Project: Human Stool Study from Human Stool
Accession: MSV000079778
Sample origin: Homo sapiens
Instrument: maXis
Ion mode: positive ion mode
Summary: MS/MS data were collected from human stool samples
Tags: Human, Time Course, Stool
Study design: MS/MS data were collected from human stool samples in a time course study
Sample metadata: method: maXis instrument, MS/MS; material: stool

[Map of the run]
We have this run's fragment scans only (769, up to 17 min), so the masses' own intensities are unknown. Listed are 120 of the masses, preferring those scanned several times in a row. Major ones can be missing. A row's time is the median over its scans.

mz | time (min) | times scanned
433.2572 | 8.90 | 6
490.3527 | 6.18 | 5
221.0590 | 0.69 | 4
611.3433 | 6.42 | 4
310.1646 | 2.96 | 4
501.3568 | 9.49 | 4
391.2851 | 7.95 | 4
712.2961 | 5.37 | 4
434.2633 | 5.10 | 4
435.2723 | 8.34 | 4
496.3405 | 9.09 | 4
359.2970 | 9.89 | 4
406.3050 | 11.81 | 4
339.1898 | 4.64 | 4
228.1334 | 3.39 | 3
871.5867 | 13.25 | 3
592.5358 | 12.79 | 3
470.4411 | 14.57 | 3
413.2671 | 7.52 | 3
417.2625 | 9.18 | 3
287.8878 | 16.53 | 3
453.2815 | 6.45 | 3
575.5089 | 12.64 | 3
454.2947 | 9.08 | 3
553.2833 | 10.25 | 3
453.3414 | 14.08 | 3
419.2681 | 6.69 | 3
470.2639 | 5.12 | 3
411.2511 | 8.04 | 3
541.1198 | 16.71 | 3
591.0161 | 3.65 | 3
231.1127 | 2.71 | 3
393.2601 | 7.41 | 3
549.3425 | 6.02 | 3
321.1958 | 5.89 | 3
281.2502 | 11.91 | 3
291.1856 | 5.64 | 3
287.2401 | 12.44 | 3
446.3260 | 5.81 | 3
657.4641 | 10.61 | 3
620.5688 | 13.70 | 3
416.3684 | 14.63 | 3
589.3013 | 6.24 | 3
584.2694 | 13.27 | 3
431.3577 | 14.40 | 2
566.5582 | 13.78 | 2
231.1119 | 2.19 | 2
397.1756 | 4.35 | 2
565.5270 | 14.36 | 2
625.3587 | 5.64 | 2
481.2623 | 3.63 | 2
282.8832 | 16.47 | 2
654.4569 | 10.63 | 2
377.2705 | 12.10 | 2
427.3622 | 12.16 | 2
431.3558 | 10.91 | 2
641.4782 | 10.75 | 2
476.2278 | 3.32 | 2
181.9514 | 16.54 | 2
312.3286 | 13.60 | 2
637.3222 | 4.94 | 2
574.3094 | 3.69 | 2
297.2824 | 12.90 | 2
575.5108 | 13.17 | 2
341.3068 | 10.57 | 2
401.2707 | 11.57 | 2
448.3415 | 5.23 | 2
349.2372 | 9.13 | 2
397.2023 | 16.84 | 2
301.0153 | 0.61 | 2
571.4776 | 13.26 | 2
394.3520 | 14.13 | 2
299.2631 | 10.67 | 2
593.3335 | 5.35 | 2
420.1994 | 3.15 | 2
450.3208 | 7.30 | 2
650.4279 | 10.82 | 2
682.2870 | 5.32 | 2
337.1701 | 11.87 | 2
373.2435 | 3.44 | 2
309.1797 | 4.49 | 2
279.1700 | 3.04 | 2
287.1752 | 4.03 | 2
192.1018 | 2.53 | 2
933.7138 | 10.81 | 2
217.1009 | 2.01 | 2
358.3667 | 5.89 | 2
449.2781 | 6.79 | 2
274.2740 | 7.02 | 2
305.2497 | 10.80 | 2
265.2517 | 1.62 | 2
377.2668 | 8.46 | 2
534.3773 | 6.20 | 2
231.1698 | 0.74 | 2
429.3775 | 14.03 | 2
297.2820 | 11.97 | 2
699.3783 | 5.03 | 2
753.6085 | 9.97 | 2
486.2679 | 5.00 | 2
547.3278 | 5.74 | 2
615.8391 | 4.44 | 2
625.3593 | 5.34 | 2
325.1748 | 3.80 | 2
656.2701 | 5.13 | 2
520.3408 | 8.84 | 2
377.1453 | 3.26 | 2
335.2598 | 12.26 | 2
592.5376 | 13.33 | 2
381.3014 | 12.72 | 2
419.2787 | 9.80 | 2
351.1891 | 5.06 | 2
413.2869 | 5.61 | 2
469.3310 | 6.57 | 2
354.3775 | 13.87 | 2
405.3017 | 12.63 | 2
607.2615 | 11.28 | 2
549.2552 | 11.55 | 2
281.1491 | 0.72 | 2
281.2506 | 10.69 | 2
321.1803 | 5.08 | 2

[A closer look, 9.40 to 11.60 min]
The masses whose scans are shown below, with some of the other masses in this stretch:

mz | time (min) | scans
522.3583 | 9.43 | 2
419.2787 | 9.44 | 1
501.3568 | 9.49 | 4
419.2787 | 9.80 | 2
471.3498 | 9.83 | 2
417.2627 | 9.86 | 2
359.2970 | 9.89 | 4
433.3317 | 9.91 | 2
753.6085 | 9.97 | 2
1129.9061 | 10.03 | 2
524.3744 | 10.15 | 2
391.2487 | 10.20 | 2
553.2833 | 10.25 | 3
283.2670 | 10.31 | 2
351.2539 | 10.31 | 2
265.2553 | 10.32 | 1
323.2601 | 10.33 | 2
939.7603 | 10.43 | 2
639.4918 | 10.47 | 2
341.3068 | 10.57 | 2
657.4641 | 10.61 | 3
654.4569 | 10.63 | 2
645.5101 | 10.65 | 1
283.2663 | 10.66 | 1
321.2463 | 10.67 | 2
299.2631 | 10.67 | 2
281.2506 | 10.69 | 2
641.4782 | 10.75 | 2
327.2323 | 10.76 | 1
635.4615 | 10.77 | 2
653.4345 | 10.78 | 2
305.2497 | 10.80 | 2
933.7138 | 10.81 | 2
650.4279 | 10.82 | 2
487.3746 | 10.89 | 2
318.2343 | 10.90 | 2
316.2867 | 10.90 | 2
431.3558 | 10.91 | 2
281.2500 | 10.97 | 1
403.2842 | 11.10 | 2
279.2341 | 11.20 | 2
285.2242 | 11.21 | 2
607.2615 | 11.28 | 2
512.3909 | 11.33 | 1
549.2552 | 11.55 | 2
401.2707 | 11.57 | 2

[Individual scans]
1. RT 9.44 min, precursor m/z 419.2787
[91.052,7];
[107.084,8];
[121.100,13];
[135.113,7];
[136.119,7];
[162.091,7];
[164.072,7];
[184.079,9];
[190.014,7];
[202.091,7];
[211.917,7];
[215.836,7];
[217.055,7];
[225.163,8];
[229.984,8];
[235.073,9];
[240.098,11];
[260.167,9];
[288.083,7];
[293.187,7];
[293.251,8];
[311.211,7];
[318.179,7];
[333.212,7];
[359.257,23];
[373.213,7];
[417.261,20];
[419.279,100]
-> Best ion formula, uncertain: C23H40NaO5+. A better scan would help confirm this.

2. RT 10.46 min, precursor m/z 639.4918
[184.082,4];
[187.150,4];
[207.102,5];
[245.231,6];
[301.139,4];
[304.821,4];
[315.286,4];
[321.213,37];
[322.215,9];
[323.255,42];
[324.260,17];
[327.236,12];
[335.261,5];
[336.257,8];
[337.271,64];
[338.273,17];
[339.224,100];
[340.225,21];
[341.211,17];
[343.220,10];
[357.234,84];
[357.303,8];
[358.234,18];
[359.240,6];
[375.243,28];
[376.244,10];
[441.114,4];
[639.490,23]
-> Best ion formula, uncertain: C36H67N2O7+. The call may need more than this one scan.
Peaks:
187.150 = C14H19+
207.102 = C12H15O3+
301.139 = C13H21N2O6+
323.255 = C15H35N2O5+
327.236 = C22H31O2+
335.261 = C21H35O3+
336.257 = C20H34NO3+
337.271 = C16H37N2O5+
343.220 = C24H27N2+
357.303 = C21H41O4+
375.243 = C19H35O7+
639.490 = precursor
Possible structures for C36H66N2O7 [M+H]+ (probability):
CC(C)CCCCCCCC=CCCC(=O)OC(CCCCCCCCCCC(C)C)CC(=O)NCC(=O)NC(CO)C(=O)O (0.16)
CCCCCC=CCCCCCCCC(=O)OC(CCCCCCCC)CCCCCCC(=O)NCC(=O)NC(CO)C(=O)O (0.06)
other (0.78)

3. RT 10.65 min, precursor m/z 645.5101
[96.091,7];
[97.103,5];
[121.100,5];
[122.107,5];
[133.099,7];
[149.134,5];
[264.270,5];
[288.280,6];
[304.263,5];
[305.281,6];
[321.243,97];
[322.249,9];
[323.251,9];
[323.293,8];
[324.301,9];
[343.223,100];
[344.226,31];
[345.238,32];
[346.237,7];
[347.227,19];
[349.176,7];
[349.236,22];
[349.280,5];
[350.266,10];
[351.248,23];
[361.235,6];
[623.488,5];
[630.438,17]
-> By mass alone: 149.134 C11H17+, 97.103 C7H13+.

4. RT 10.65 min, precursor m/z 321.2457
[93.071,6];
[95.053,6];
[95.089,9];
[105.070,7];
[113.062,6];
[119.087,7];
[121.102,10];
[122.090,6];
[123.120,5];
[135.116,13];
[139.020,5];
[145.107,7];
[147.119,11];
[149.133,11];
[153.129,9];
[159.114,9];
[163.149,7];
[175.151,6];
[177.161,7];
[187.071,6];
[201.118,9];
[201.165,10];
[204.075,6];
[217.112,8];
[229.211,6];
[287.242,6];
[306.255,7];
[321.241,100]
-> Composition C20H33O3+; not identified further. A better scan would help confirm this.

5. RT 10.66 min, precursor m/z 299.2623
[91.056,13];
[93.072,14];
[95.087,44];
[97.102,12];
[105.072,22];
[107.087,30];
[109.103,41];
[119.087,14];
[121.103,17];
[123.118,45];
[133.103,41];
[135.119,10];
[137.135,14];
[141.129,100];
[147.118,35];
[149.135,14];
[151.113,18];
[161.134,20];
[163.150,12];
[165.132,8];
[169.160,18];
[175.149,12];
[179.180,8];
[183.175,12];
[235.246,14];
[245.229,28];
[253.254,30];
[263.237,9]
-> Neutral losses: CH2O2 + H2O to 235.246. By mass alone: 141.129 C9H17O+, 123.118 C9H15+, 109.103 C8H13+, 97.102 C7H13+, 95.087 C7H11+, 93.072 C7H9+.

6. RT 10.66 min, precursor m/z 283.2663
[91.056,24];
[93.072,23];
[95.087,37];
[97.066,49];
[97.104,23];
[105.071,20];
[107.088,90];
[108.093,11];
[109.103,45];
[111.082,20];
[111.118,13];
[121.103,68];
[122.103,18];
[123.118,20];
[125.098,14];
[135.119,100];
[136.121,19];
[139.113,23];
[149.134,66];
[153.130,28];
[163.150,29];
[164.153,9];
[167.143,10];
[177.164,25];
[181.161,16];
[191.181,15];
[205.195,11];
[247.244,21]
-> Formula candidates: C18H35O2+, score 0.66. The first would be C18H34O2 as [M+H]+. If C18H35O2+: fragment formulas: 247.244 C18H31+, 205.195 C15H25+, 181.161 C12H21O+, 167.143 C11H19O+, 153.130 C10H17O+, 149.134 C11H17+, 139.113 C9H15O+, 135.119 C10H15+, 125.098 C8H13O+, 123.118 C9H15+, 121.103 C9H13+, 111.118 C8H15+, 111.082 C7H11O+, 109.103 C8H13+, 107.088 C8H11+, 105.071 C8H9+, 97.066 C6H9O+, 95.087 C7H11+, 93.072 C7H9+, 91.056 C7H7+.

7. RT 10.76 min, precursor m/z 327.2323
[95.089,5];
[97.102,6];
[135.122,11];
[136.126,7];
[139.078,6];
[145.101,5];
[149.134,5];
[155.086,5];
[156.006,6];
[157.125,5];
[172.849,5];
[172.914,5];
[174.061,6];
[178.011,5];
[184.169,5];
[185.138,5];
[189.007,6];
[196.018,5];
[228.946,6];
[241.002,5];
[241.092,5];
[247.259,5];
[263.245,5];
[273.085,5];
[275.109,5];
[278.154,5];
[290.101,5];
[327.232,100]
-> Best ion formula, uncertain: C20H32NaO2+. Another ion of the same compound would help confirm this.

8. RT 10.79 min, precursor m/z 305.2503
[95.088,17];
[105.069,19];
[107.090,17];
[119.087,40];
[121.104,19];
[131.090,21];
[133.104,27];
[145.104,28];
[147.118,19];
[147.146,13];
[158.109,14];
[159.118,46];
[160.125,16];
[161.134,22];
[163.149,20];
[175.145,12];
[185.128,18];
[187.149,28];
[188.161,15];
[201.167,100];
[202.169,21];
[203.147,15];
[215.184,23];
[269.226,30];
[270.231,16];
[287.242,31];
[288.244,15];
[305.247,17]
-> Composition C20H33O2+; not identified further.
Peaks:
105.069 = C8H9+
119.087 = C9H11+
147.118 = C11H15+
159.118 = C12H15+
161.134 = C12H17+
163.149 = C12H19+
187.149 = C14H19+
201.167 = C15H21+
269.226 = C20H29+ (loss of 2 H2O)
305.247 = precursor

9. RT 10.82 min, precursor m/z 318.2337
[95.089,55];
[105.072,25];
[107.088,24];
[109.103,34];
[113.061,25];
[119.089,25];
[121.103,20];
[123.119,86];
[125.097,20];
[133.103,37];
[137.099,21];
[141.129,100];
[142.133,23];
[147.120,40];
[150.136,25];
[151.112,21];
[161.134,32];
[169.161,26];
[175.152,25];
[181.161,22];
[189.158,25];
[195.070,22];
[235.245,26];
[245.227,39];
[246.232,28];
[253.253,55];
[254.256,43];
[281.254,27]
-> By mass alone: 123.119 C9H15+, 109.103 C8H13+.

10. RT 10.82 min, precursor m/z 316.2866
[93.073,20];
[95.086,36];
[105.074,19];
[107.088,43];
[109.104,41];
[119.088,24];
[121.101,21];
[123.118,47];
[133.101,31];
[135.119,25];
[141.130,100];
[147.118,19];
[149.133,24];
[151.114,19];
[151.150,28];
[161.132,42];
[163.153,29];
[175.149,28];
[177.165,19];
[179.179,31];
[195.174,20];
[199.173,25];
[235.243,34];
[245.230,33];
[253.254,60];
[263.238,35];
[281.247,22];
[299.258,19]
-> Formula candidates: C18H38NO3+, score 0.56. If C18H38NO3+: peaks explained: 299.258 C18H35O3+, 281.247 C18H33O2+, 263.238 C18H31O+, 253.254 C17H33O+, 245.230 C18H29+, 235.243 C17H31+, 161.132 C12H17+, 151.150 C11H19+, 151.114 C10H15O+, 149.133 C11H17+, 147.118 C11H15+, 141.130 C9H17O+, 135.119 C10H15+, 133.101 C10H13+, 123.118 C9H15+, 121.101 C9H13+, 119.088 C9H11+, 107.088 C8H11+, 95.086 C7H11+.

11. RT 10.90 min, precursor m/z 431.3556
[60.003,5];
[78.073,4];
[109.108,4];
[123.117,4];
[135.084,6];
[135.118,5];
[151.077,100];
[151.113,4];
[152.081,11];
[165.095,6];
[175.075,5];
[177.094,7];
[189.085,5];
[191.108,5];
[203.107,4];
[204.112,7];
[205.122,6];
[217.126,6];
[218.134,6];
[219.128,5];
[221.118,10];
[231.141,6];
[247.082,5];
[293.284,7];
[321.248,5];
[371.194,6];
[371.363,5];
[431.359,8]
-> Ion C28H47O3+, likely [M+H]+ of C28H46O3; structure open. Class: Prenol lipids. A better scan would help confirm this.
Peaks:
123.117 = C9H15+
135.118 = C10H15+
151.077 = C9H11O2+
151.113 = C10H15O+
175.075 = C11H11O2+
191.108 = C12H15O2+
203.107 = C13H15O2+
205.122 = C13H17O2+
217.126 = C14H17O2+
221.118 = C13H17O3+
231.141 = C15H19O2+
293.284 = C20H37O+
431.359 = precursor
Possible structures for C28H46O3 [M+H]+ (probability):
Cc1c(O)cc2c(c1C)OC(C)(C(=O)CCC(C)CCCC(C)CCCC(C)C)CC2 (in silico) (0.07)
Cc1c(O)cc2c(c1C)OC(C)(CCCC(C)CCCC(C)CCCC(C)C)CC2=O (0.04)
other (0.89)

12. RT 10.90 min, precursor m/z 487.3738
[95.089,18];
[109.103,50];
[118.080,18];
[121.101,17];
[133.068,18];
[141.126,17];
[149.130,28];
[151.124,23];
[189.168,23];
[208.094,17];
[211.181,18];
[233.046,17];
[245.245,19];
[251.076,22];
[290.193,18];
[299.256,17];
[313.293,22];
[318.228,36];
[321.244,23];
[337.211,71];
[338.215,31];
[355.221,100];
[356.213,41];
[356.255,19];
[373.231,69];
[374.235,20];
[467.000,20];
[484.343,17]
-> By mass alone: 151.124 C9H15N2+, 109.103 C8H13+.

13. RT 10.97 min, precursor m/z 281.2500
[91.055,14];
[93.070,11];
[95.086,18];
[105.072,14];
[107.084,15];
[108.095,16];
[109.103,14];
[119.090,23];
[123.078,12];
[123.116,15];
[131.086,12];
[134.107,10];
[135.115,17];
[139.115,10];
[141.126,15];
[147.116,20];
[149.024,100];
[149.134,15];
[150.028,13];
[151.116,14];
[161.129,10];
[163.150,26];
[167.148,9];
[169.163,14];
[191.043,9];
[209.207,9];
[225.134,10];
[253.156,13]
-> Best ion formula, uncertain: C18H33O2+.

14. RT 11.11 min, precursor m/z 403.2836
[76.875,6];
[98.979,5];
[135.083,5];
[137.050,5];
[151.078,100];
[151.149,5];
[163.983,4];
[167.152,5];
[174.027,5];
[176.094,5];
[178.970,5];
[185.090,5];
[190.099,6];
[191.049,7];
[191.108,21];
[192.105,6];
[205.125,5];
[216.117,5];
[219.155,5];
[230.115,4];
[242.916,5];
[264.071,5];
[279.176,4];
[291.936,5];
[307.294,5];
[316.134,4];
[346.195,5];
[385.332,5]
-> Best ion formula, uncertain: C25H39O4+.
Peaks:
151.078 = C9H11O2+
151.149 = C11H19+
191.108 = C12H15O2+
205.125 = C13H17O2+

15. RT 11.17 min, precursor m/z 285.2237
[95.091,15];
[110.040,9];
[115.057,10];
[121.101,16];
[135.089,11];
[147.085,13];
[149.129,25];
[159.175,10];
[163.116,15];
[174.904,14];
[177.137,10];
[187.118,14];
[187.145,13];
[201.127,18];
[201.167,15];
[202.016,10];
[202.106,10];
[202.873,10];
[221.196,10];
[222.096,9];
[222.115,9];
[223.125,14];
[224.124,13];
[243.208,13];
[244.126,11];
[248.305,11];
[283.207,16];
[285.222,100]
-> Best ion formula, uncertain: C20H29O+. A better scan would help confirm this.

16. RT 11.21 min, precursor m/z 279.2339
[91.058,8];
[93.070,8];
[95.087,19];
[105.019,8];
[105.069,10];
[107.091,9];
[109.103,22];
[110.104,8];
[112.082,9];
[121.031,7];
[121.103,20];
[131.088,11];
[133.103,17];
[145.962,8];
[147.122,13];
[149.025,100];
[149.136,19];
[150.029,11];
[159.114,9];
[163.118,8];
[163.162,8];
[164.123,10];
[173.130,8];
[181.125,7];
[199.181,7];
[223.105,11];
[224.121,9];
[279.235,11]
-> Composition C18H31O2+; not identified further. A better scan would help confirm this. Much of the strong signal is not assigned to this ion.

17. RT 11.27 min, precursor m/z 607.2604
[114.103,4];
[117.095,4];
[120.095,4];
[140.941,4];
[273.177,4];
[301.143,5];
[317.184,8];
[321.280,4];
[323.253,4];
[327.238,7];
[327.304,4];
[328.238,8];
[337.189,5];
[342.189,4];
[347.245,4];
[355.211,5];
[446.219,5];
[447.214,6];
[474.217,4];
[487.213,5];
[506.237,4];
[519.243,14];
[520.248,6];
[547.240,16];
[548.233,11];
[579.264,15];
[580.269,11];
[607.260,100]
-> Neutral losses: CO to 579.264, C2H4O2 to 547.240.

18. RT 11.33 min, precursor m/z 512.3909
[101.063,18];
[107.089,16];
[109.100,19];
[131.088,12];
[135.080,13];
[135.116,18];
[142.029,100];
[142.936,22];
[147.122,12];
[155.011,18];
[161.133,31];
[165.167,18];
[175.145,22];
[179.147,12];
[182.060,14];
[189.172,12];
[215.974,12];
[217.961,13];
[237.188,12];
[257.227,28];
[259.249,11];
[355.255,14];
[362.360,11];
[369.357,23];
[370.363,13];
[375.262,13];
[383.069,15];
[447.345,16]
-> Best ion formula, uncertain: C29H55NO4P+. A better scan would help confirm this.

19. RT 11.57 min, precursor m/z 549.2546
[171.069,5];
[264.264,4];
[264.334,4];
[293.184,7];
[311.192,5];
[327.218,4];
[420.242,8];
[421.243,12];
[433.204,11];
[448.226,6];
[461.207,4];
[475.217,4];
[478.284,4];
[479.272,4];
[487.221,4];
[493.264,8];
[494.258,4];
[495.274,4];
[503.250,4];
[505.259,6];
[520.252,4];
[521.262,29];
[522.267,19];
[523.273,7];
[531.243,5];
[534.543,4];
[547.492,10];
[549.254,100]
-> Neutral losses: H2O to 531.243, CO to 521.262, CH2O2 to 503.250.

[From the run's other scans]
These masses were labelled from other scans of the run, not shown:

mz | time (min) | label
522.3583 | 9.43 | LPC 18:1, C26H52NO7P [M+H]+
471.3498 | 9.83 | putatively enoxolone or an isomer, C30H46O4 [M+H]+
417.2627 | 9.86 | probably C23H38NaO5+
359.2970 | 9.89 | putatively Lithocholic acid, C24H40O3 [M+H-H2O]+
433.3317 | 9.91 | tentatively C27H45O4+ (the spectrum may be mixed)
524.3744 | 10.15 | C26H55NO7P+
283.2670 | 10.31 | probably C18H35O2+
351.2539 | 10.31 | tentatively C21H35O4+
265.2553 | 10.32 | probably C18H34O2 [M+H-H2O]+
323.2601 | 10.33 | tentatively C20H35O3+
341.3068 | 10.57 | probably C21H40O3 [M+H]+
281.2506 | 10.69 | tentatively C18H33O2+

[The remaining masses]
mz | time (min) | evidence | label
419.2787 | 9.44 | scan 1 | tentatively C23H40NaO5+
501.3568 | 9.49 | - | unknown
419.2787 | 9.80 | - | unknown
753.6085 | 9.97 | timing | probably [2M+H]+ of the molecule that gives 359.2970 (putatively Lithocholic acid)
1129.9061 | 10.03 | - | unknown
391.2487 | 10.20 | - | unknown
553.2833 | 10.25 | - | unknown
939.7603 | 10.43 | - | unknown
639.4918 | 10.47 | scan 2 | tentatively C36H67N2O7+
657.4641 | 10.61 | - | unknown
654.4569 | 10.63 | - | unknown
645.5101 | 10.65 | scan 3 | unknown
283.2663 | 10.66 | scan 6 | unknown
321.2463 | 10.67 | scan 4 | probably C20H33O3+
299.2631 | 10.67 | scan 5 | unknown
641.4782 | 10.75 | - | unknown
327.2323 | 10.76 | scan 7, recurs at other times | tentatively C20H32NaO2+ (perhaps background, or a peak's tail)
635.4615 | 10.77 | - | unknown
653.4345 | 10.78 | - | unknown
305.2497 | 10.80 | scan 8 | C20H33O2+
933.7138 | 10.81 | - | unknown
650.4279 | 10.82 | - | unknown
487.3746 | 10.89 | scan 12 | unknown
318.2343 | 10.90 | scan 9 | unknown
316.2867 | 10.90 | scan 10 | unknown
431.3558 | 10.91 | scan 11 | probably C28H46O3 [M+H]+
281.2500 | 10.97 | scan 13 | tentatively C18H33O2+
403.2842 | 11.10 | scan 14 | tentatively C25H39O4+
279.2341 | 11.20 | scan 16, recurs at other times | probably C18H31O2+ (the spectrum may be mixed) (perhaps background, or a peak's tail)
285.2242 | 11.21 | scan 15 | tentatively C20H29O+
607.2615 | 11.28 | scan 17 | unknown
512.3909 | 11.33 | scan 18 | tentatively C29H55NO4P+
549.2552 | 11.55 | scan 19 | unknown
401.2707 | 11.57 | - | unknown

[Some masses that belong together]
- At 9.89 min, 2 masses probably come from one molecule, putatively Lithocholic acid (C24H40O3): 359.2970 [M+H-H2O]+ and 753.6085 [2M+H]+.